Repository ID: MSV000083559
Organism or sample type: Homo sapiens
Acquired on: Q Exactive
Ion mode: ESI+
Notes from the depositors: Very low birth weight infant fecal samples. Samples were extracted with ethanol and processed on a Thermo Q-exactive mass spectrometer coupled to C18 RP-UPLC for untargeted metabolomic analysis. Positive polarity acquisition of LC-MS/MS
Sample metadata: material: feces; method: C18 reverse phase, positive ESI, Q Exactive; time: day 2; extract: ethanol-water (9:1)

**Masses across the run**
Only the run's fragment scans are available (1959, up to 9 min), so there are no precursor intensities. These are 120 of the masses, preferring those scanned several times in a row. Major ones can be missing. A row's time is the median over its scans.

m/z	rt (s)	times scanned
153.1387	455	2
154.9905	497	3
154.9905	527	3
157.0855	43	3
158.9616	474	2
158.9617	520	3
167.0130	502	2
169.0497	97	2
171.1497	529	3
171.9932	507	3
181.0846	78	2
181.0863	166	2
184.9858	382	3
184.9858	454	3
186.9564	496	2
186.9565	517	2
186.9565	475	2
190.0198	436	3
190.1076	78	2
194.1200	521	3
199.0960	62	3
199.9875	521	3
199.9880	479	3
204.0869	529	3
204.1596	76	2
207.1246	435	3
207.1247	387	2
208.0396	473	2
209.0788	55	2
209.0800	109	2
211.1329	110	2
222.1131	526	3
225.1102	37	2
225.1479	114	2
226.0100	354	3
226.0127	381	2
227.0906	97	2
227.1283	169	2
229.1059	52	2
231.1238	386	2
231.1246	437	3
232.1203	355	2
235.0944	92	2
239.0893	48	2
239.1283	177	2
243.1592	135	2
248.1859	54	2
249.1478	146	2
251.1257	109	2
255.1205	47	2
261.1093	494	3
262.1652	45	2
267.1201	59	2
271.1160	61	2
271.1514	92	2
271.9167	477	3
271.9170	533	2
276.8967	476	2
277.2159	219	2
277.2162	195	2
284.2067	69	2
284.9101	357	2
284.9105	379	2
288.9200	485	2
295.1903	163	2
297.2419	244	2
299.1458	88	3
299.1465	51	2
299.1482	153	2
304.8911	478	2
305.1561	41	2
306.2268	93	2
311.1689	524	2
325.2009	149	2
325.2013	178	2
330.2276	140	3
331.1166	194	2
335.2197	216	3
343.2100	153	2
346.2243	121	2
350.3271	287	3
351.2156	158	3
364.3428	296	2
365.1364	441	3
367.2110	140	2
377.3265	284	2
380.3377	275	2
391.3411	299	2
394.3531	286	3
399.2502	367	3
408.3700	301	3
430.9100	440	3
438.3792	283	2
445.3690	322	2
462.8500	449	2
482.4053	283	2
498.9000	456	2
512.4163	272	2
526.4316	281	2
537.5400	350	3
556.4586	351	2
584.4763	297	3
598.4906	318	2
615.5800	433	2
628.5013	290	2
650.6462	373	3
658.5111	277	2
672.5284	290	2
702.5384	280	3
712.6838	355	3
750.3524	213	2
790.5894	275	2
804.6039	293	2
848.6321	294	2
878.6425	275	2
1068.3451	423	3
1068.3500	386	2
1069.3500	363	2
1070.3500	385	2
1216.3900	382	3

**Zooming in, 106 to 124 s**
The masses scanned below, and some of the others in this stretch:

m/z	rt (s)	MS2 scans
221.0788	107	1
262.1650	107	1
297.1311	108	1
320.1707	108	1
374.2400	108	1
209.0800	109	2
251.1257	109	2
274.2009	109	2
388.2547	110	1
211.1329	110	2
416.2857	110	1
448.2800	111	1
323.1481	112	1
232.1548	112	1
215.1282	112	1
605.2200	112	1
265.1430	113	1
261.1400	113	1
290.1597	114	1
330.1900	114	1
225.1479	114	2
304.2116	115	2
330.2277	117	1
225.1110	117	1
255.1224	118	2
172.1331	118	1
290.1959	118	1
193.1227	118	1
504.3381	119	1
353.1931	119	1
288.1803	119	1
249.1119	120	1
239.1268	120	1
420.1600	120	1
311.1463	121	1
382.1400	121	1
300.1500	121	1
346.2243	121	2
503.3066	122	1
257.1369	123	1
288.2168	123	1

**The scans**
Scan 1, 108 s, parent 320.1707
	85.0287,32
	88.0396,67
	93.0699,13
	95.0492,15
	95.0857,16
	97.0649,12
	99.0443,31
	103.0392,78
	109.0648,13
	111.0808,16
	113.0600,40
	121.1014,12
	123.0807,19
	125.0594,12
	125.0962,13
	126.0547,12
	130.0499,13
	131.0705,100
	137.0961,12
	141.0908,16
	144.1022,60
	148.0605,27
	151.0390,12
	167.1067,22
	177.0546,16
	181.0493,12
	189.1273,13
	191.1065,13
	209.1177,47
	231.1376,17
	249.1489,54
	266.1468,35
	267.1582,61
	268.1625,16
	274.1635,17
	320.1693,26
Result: Ion formula probably C14H26NO7+. This ion alone may not settle the call.

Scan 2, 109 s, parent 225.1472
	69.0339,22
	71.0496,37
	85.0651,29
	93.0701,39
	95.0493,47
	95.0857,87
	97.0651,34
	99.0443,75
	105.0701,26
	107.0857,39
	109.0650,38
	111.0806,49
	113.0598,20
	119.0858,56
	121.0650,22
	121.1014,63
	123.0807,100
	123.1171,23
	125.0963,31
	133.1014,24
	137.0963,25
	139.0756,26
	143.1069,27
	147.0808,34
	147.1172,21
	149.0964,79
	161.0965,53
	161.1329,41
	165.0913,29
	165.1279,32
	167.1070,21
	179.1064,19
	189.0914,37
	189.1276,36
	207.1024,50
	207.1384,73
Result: Precursor loses C2H6O to 179.1064. Ion C13H21O3+, likely [M+H]+ of C13H20O3; structure open.

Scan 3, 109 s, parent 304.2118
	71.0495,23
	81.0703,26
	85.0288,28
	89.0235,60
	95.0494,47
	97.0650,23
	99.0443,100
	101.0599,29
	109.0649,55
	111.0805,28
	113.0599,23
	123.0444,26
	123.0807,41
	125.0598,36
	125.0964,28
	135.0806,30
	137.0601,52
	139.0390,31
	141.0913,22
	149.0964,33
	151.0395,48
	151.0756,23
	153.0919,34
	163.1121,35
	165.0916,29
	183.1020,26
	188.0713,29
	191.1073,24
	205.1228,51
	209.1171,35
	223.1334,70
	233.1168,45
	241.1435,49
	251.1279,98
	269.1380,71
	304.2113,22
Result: Ion formula probably C15H30NO5+. This ion alone may not settle the call.

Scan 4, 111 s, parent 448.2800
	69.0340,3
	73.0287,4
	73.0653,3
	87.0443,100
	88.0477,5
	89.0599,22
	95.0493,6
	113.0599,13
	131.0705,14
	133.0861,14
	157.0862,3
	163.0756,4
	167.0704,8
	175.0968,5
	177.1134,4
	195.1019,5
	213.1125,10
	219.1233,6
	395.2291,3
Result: Low-mass fragments fit 89.0599 C4H9O2+, 87.0443 C4H7O2+. Possible markers: 89.0599 (polyethylene glycol unit). Tentative formulas, best first: C24H38N3O5+, score 0.15; C22H43NO6P+, score 0.09.

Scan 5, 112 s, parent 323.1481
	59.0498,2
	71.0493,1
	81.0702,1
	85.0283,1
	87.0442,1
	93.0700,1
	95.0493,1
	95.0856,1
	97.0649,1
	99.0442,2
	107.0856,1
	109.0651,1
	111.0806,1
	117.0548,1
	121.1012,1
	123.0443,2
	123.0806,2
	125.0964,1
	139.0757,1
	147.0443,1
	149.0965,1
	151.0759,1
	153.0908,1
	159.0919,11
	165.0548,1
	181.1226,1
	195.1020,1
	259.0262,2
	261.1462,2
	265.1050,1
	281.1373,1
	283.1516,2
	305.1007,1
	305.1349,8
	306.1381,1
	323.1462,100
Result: Precursor loses C2H2O to 281.1373. Ion formula probably C15H24NaO6+. A better scan would help confirm this.

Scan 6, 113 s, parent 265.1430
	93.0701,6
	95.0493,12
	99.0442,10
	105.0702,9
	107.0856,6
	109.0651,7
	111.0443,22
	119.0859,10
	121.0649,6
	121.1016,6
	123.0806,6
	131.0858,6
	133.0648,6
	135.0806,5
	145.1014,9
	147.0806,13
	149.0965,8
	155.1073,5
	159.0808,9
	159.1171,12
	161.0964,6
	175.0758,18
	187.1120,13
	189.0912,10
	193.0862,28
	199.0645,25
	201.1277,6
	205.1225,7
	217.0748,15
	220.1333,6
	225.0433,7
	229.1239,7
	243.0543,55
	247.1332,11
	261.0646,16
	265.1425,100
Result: Precursor loses H2O to 247.1332, C2H4O2 to 205.1225, CH2O2 + H2O to 201.1277, C6H10O4 to 119.0859. Composition C15H21O4+; not identified further. A better scan would help confirm this.

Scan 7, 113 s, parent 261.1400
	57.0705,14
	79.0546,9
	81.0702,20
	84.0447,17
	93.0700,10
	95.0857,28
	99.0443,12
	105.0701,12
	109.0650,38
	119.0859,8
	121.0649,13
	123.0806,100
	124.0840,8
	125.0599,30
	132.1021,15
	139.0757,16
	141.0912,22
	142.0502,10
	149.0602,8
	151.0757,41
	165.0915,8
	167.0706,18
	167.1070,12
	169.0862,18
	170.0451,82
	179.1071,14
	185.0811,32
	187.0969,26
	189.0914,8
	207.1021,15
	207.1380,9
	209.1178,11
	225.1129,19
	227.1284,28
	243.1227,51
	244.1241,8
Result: Low-mass fragments fit 105.0701 C8H9+, 95.0857 C7H11+, 84.0447 C4H6NO+, 81.0702 C6H9+, 57.0705 C4H9+. Possible markers: 84.0447 (glutamate or glutamine fragment).

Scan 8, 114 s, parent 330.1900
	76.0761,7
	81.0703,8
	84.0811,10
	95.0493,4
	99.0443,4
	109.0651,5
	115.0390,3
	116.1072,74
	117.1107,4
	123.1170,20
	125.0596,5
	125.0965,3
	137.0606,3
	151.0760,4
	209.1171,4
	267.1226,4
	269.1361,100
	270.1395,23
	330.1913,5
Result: Assigned ions: 125.0596 C7H9O2+, 123.1170 C9H15+, 116.1072 C6H14NO+, 84.0811 C5H10N+, 81.0703 C6H9+, 76.0761 C3H10NO+. Ion formula probably C16H28NO6+.

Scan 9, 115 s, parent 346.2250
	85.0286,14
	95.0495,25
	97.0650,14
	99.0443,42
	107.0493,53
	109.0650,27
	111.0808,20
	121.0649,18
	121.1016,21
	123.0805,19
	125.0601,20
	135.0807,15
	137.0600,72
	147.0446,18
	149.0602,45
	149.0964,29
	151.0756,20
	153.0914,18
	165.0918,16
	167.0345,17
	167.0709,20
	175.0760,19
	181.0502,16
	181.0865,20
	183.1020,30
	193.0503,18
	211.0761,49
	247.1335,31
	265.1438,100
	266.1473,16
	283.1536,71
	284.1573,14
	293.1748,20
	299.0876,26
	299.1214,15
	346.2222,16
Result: Ion formula probably C17H32NO6+. A better scan would help confirm this.

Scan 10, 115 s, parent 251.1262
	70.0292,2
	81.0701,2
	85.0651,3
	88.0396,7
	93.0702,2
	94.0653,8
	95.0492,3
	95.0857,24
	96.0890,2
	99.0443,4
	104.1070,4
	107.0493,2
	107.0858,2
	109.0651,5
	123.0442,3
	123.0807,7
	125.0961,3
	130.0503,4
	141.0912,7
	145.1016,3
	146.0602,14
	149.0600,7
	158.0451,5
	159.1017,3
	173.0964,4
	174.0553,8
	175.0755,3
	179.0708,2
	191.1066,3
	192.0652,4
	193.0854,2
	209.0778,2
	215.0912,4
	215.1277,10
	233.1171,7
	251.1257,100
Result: Assigned ions: 215.1277 C11H19O4+, 123.0807 C8H11O+, 95.0857 C7H11+. Ion C12H20NaO4+, likely [M+Na]+ of C12H20O4; structure open.

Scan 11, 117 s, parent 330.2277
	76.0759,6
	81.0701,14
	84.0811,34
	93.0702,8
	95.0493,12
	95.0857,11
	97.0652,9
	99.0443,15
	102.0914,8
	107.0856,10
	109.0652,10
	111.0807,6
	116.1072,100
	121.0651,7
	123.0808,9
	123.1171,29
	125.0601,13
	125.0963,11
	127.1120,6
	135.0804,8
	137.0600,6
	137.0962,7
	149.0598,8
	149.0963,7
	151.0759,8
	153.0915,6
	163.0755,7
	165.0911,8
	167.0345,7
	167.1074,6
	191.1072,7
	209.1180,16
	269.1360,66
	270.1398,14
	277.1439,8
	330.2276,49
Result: Ion formula probably C17H32NO5+.

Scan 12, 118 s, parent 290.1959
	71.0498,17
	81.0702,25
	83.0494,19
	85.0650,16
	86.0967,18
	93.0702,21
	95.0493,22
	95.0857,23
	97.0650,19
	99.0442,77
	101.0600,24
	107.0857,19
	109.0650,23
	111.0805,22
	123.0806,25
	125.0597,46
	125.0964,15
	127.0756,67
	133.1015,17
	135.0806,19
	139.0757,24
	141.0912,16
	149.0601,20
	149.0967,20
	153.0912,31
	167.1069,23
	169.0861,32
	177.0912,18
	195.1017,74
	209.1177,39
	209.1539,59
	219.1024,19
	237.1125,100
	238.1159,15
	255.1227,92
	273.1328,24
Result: Ion C14H28NO5+, likely [M+NH4]+ of C14H24O5; structure open.

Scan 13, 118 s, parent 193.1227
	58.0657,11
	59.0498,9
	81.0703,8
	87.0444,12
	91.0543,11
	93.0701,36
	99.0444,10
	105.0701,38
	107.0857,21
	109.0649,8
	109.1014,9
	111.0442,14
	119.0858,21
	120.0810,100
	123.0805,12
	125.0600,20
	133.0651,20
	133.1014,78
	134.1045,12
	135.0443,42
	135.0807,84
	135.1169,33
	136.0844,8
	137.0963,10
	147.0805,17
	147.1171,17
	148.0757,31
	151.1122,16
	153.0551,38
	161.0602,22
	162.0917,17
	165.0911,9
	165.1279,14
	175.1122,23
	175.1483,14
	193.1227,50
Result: Precursor loses H2O to 175.1122, C2H6O to 147.0805, C2H4O2 to 133.1014, C5H8 to 125.0600. Low-mass fragments fit 135.1169 C10H15+, 133.1014 C10H13+, 120.0810 C8H10N+, 105.0701 C8H9+, 93.0701 C7H9+. Possible markers: 120.0810 (phenylalanine immonium).

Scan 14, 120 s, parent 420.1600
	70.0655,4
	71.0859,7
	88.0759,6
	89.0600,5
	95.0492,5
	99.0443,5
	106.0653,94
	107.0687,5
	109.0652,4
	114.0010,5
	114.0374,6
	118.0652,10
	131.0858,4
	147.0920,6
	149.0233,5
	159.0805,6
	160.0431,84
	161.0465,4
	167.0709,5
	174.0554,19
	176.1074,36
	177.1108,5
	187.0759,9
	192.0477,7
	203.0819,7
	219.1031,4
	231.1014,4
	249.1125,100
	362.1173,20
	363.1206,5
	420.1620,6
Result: Low-mass fragments fit 147.0920 C9H11N2+, 118.0652 C8H8N+, 106.0653 C7H8N+, 88.0759 C4H10NO+, 71.0859 C5H11+. Tentative formulas, best first: C20H26N3O5S+, score 0.23.

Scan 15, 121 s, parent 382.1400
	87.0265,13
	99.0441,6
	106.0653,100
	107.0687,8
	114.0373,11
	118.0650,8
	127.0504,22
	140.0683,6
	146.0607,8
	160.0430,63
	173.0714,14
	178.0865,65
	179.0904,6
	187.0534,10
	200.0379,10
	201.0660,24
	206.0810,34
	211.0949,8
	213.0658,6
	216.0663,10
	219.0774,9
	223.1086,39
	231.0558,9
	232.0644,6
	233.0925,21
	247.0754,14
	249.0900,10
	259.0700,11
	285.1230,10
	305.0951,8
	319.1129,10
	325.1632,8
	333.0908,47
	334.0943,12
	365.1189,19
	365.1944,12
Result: Assigned product ions: 178.0865 C10H12NO2+, 106.0653 C7H8N+. Ion C17H24N3O5S+, likely [M+H]+ of C17H23N3O5S; structure open.
Possible structures for C17H23N3O5S [M+H]+ (probability): COC(=O)C(NC(=O)C(N)c1ccccc1)C1NC(C(=O)O)C(C)(C)S1 (in silico) (14%); not listed (86%)

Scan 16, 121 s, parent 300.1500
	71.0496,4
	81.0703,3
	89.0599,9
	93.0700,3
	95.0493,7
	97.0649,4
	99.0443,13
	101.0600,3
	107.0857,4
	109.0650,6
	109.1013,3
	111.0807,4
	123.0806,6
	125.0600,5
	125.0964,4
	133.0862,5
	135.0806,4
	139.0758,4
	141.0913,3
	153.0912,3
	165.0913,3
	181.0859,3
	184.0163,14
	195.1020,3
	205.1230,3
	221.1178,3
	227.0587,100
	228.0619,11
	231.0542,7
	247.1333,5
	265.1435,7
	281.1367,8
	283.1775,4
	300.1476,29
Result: [M+H]+ of C14H22ClN3O2, probably Metoclopramide, CCN(CC)CCNC(=O)c1cc(Cl)c(N)cc1OC.
Possible structures for C14H22ClN3O2 [M+H]+ (probability): Metoclopramide, CCN(CC)CCNC(=O)c1cc(Cl)c(N)cc1OC (79%); not listed (21%)

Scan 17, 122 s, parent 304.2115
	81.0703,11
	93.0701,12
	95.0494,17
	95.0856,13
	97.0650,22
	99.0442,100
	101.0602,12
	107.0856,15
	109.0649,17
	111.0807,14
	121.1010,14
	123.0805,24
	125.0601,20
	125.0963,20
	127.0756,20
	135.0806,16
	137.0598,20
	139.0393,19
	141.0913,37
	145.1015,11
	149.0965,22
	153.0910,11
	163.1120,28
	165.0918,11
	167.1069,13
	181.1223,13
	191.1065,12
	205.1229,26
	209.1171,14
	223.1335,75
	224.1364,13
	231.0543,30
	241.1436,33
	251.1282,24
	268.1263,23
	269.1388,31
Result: Ion formula probably C15H30NO5+. This ion alone may not settle the call.

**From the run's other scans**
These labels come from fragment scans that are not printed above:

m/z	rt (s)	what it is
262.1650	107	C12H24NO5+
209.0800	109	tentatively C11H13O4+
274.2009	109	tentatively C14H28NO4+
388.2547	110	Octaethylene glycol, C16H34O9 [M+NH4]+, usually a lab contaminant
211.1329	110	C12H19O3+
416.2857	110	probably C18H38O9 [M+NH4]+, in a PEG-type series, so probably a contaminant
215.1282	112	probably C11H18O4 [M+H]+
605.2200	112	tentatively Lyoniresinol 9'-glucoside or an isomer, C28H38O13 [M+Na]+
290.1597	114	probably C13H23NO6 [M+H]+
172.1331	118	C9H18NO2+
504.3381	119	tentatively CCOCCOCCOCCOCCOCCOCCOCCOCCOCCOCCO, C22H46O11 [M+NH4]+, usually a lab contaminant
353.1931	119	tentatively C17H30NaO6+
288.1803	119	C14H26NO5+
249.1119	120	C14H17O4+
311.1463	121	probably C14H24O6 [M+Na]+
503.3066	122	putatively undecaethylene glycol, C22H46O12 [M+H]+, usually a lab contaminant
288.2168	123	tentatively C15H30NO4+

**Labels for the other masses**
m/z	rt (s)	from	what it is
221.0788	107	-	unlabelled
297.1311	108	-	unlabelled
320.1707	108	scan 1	tentatively C14H26NO7+
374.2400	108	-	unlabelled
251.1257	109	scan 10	probably C12H20O4 [M+Na]+
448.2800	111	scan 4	unlabelled
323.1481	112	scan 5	tentatively C15H24NaO6+
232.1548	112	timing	probably [M+NH4]+ of the molecule that gives 215.1282 (C11H18O4)
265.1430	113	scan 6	probably C15H21O4+
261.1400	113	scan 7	unlabelled
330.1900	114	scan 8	tentatively C16H28NO6+
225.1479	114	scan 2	probably C13H20O3 [M+H]+
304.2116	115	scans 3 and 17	tentatively C15H30NO5+
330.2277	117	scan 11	tentatively C17H32NO5+
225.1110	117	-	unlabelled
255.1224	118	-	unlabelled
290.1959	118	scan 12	probably C14H24O5 [M+NH4]+
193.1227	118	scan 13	unlabelled
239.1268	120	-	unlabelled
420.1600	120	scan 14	unlabelled
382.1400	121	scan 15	probably C17H23N3O5S [M+H]+
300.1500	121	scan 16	likely Metoclopramide, C14H22ClN3O2 [M+H]+
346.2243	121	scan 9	tentatively C17H32NO6+
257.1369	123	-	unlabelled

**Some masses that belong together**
- At 112 s, 2 masses probably come from one molecule, C11H18O4: 215.1282 [M+H]+ and 232.1548 [M+NH4]+.